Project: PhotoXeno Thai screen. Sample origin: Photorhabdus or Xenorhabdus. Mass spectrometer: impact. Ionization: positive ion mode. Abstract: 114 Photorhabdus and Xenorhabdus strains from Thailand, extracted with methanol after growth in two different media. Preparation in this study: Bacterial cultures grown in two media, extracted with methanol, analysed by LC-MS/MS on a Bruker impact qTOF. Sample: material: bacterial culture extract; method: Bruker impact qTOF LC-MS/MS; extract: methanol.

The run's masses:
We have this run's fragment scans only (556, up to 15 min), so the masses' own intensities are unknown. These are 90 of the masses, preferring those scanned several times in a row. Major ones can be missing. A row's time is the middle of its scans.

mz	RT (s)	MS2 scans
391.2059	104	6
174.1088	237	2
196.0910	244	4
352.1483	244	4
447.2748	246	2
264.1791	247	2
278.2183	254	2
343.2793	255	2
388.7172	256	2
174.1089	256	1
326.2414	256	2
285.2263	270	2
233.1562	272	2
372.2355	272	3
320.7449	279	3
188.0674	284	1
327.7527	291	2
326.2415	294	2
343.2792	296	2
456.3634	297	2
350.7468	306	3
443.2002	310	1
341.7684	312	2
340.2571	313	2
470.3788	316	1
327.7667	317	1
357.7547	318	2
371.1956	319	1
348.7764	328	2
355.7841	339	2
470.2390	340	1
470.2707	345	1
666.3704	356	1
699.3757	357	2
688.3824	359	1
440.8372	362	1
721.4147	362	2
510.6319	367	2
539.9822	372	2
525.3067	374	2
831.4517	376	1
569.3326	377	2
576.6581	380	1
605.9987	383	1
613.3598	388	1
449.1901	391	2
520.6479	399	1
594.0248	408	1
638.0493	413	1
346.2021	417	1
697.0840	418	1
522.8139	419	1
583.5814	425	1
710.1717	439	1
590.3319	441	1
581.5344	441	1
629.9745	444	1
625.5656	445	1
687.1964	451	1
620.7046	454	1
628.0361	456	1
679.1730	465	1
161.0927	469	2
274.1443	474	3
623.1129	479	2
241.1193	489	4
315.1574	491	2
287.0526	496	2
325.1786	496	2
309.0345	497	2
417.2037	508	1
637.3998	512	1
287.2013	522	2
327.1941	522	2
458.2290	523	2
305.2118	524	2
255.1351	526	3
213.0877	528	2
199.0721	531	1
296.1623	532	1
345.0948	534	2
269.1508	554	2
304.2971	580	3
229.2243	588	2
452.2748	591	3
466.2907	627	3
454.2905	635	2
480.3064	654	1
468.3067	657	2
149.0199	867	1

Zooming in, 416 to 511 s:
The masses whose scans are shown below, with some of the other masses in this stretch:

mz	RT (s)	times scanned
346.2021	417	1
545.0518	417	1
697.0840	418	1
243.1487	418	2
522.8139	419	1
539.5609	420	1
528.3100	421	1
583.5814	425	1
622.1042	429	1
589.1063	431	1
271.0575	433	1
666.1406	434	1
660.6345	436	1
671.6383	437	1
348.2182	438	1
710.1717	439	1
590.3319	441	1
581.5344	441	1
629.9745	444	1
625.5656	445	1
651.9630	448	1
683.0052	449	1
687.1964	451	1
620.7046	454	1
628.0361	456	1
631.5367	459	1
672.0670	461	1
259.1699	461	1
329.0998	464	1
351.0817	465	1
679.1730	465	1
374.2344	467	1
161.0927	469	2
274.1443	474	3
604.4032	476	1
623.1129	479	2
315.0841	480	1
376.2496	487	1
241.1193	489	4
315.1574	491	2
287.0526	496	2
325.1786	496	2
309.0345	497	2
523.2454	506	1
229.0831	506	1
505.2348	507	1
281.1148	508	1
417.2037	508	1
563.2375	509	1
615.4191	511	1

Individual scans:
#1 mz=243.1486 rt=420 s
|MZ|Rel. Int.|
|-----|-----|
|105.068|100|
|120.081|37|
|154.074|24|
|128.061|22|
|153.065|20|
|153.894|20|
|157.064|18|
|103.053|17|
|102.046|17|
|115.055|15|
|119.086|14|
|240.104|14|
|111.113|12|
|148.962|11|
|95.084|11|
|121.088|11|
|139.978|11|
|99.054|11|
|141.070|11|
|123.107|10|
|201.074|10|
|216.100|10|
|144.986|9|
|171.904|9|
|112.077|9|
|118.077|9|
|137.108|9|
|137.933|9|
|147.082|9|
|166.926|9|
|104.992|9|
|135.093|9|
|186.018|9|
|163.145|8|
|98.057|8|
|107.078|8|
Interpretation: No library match. Ranked ion formulas (unconfirmed): C15H19N2O+ 0.45. Small ions: 137.108 C8H13N2+, 112.077 C6H10NO+.

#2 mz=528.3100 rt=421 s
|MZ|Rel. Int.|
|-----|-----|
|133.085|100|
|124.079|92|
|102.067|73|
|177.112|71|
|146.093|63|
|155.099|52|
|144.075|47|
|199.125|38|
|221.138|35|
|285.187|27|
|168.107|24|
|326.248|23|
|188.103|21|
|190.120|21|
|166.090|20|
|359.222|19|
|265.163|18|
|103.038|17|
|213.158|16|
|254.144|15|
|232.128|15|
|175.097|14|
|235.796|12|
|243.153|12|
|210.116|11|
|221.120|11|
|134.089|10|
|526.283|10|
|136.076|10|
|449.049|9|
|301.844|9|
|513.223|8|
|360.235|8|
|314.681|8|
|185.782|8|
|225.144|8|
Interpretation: C22H46N3O11+; most likely C22H45N3O11 as [M+H]+. No structure assigned. (p = 0.71).
Structure candidates, most likely first: [N-]=[N+]=NCCOCCOCCOCCOCCOCCOCCOCCOCCOCCOCCO as [M+H]+ 42%; [N-]=[N+]=C1COCCOCCOCCOCCOCCOCCOCCOCCOCCOCCO1 as [M+NH4]+ (in silico) 6%; something else 52%

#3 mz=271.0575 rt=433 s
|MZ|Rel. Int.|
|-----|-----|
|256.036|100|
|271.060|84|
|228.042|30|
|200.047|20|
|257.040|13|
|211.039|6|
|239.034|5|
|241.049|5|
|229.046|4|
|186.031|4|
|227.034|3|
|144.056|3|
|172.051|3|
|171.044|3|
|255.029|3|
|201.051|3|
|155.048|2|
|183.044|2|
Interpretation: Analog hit: 2-Hydroxy-1-methoxy anthraquinone | COc1c(O)ccc2c1C(=O)c1ccccc1C2=O | [M+H]+ | delta +15.9949 | +O. (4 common, 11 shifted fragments) So [M+H]+ of C15H10O5. Reads as an extra oxygen (hydroxylated or oxidized form). The formula is firmer than the structure.

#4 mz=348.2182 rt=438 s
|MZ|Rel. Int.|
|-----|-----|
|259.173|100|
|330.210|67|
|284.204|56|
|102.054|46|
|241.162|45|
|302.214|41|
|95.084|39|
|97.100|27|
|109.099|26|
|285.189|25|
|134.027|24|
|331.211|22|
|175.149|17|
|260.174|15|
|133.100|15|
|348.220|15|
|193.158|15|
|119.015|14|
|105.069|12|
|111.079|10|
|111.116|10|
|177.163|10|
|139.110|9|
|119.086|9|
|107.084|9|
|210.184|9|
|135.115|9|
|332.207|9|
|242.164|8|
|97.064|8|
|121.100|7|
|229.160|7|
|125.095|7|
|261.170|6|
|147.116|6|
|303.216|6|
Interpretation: C17H34NO4S+; most likely C17H33NO4S as [M+H]+. No structure assigned. (p = 0.92). Class: Carboxylic acids and derivatives.
Structure candidates for C17H33NO4S [M+H]+, most likely first: NC(CCSCCCCCCCCCCCCC(=O)O)C(=O)O (in silico) 20%; something else 80%

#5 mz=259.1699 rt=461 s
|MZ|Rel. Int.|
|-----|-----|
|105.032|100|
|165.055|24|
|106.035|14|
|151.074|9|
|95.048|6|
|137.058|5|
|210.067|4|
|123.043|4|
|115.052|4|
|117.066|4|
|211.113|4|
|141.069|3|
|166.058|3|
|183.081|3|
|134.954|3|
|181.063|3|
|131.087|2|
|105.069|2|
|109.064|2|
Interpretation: Best ion formula, uncertain: C17H23O2+. (p = 0.57)

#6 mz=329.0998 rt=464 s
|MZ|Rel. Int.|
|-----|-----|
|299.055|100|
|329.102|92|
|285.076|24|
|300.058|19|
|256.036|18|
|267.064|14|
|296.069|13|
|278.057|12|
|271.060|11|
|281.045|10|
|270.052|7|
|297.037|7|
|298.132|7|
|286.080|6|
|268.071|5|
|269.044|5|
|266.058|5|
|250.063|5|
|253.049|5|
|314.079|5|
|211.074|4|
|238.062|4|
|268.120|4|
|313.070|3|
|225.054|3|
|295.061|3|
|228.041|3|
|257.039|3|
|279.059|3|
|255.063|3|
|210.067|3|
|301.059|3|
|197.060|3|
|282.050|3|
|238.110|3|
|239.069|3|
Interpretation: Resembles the [M+H-H2O]+ spectrum of Kanakugiol (COc1c(O)c(C(=O)C=Cc2ccccc2)c(OC)c(OC)c1OC, m/z 327.1227); the precursor differs by +O -CH2. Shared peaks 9, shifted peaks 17. Ion formula C18H17O6+. The scaffold is a hypothesis.

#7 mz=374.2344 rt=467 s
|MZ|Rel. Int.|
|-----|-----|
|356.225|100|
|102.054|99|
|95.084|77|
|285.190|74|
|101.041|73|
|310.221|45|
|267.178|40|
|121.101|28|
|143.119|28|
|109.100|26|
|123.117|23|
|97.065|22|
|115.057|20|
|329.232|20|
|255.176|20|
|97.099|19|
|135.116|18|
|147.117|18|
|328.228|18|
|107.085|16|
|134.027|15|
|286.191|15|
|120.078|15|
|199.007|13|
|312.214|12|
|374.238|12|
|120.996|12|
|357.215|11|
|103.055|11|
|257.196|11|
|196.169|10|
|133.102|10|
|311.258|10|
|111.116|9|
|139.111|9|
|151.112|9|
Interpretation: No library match. Ranked ion formulas (unconfirmed): C19H36NO4S+ 0.86. Top candidate: [M+H]+ of C19H35NO4S. Mass differences fit H2O to 356.225, CH2O2 to 328.228, CH2O2 + H2O to 310.221. Small ions: 123.117 C9H15+, 121.101 C9H13+, 102.054 C4H8NO2+, 97.099 C7H13+.

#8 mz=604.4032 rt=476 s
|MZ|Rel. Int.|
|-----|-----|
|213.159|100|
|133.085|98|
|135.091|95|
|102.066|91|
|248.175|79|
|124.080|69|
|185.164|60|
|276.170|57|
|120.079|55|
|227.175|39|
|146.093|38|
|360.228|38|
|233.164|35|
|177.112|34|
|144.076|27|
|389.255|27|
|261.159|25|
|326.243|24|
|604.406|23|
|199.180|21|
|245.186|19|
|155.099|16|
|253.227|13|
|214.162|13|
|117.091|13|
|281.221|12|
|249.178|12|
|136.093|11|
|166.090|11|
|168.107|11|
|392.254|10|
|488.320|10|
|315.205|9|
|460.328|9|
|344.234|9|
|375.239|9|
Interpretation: C32H54N5O6+; most likely C32H53N5O6 as [M+H]+. No structure assigned. (p = 0.94)

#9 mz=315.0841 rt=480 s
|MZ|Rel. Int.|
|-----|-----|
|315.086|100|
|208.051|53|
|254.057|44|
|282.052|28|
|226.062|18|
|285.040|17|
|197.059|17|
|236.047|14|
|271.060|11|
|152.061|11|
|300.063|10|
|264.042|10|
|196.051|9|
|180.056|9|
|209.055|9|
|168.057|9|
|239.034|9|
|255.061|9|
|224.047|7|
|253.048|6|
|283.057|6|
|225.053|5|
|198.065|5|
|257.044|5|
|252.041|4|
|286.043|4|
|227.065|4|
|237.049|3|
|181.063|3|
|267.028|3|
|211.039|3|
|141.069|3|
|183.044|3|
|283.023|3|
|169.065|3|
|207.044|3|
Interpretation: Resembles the [M+H]+ spectrum of Obtusin (COc1cc2c(c(O)c1OC)C(=O)c1c(cc(C)c(O)c1OC)C2=O, m/z 345.0969); the precursor differs by -CH2O. (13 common, 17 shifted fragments) Formula C17H14O6, [M+H]+. The scaffold is a hypothesis.

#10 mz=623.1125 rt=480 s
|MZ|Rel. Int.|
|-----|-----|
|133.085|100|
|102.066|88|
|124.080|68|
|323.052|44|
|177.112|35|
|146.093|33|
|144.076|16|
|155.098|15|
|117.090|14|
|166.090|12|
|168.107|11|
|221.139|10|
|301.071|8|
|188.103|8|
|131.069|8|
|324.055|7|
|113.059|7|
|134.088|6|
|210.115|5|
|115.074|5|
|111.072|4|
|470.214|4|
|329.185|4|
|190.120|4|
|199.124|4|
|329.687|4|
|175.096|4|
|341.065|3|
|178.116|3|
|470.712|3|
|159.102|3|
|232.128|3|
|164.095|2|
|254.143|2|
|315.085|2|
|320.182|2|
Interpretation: Composition C32H24NaO12+; not identified further.

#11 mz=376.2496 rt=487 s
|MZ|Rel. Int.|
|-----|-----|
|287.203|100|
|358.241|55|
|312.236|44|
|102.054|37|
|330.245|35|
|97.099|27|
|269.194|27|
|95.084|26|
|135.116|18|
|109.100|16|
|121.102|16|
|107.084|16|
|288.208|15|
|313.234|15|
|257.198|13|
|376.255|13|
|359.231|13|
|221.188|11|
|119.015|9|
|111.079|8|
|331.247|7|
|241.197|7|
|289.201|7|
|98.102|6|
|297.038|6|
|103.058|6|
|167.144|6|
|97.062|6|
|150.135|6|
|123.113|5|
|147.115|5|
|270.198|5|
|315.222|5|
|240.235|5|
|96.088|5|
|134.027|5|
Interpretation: C19H38NO4S+; most likely C19H37NO4S as [M+H]+. No structure assigned. (p = 0.94).
Structure candidates for C19H37NO4S [M+H]+, most likely first: NC(CCSCCCCCCCCCCCCCCC(=O)O)C(=O)O (in silico) 6%; NC(CSCCCCCCCCCCCCCCCC(=O)O)C(=O)O (in silico) 4%; something else 90%

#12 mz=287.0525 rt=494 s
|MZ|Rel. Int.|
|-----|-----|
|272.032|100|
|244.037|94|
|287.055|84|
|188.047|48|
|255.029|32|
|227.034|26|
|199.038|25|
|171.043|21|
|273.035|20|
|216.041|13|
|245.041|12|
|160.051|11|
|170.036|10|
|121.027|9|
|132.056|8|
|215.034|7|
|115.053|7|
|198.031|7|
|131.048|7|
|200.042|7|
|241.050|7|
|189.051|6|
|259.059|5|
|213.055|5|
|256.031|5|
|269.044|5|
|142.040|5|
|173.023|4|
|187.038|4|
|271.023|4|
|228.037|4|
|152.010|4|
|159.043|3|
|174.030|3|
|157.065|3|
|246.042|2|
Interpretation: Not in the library, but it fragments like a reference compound (COc1cc(O)cc2oc3cc(O)ccc3c(=O)c12) offset by +27.9949 = +CO. 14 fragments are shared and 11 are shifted. So [M+H]+ of C15H10O6. The link is tentative.

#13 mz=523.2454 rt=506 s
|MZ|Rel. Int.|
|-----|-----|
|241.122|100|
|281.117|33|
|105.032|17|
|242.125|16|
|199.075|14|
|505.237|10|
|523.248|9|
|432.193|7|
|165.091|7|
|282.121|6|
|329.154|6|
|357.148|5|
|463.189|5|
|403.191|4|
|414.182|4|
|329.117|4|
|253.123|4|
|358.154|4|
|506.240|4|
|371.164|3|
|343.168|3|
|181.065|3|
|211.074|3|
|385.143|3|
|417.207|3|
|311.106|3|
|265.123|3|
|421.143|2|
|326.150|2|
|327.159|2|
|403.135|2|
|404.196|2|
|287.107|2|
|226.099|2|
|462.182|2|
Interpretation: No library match. Ranked ion formulas (unconfirmed): C22H39N2O12+ 0.30.

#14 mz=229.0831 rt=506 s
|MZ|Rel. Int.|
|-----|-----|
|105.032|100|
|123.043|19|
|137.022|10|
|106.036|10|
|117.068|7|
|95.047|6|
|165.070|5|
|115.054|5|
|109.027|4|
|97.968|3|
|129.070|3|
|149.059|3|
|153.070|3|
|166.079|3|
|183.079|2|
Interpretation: C14H13O3+; most likely C14H12O3 as [M+H]+. No structure assigned. This scan alone may not settle the call. (p = 0.79)

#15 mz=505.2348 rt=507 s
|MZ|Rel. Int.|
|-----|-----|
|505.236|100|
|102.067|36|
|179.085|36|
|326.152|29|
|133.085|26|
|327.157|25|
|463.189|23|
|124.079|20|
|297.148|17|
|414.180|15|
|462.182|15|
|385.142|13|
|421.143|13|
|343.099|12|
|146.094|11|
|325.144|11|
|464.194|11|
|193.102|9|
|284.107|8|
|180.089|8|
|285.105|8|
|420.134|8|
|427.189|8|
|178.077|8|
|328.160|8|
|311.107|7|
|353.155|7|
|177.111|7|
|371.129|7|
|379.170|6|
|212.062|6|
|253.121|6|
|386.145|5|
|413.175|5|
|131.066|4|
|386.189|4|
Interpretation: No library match. No formula scored well. Mass differences fit C3H6 to 463.189, C6H6 to 427.189.

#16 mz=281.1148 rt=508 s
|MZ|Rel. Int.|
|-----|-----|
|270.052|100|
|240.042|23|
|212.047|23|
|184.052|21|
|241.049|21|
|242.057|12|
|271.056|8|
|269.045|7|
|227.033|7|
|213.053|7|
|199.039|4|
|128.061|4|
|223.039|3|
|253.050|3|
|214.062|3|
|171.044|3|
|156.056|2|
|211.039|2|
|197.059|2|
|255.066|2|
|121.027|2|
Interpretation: Reads as metal adduct ion. (p = 0.71)

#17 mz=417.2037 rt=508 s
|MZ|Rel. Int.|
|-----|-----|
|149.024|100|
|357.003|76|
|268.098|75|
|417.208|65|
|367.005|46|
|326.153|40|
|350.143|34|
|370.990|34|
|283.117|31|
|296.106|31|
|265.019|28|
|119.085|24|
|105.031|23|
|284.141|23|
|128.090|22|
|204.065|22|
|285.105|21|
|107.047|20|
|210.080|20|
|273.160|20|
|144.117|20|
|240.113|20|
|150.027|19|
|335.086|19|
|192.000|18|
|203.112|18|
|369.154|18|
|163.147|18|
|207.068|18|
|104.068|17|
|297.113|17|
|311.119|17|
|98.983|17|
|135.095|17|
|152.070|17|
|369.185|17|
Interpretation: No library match. No formula scored well. Small ions: 104.068 C4H10NO2+.

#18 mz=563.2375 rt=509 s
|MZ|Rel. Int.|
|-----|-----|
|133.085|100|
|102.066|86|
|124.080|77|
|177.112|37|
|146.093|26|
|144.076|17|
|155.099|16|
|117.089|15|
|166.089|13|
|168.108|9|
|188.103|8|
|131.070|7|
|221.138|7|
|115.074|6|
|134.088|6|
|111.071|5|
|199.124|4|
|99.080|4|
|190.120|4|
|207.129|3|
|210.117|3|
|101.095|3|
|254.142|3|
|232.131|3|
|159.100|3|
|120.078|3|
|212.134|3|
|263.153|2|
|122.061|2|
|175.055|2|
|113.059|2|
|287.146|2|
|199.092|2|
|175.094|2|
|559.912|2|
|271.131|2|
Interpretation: Formula only (level 4): C32H32F2N2O5, [M+H]+.

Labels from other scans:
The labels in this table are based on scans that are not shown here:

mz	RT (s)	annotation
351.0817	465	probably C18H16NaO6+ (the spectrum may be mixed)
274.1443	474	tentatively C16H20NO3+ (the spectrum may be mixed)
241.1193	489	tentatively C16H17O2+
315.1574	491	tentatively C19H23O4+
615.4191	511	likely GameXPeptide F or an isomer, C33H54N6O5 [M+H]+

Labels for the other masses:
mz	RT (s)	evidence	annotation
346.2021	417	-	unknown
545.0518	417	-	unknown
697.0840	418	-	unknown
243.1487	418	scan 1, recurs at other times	unknown (perhaps background, or a peak's tail)
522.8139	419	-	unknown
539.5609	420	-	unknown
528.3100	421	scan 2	probably C22H45N3O11 [M+H]+
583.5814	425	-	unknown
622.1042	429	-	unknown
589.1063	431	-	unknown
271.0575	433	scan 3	probably C15H10O5 [M+H]+
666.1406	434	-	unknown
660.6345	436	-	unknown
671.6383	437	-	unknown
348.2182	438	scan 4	probably C17H33NO4S [M+H]+
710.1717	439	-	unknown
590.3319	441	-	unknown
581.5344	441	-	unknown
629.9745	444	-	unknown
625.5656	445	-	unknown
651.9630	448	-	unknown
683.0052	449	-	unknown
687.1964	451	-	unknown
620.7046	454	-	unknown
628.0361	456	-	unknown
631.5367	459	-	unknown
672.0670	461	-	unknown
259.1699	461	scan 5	tentatively C17H23O2+
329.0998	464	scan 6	C18H17O6+
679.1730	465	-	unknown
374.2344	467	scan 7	unknown
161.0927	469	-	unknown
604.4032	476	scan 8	probably C32H53N5O6 [M+H]+
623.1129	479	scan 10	probably C32H24NaO12+
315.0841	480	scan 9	probably C17H14O6 [M+H]+
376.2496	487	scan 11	probably C19H37NO4S [M+H]+
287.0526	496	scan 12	probably C15H10O6 [M+H]+
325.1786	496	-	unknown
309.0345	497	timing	probably [M+Na]+ of the molecule that gives 287.0526 (C15H10O6)
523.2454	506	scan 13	unknown
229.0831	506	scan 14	probably C14H12O3 [M+H]+
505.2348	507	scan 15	unknown
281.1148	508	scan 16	probably a metal adduct ion
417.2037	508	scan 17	unknown
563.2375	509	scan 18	probably C32H32F2N2O5 [M+H]+

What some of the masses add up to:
- At 496 s, 2 masses probably come from one molecule, C15H10O6: 287.0526 [M+H]+ and 309.0345 [M+Na]+.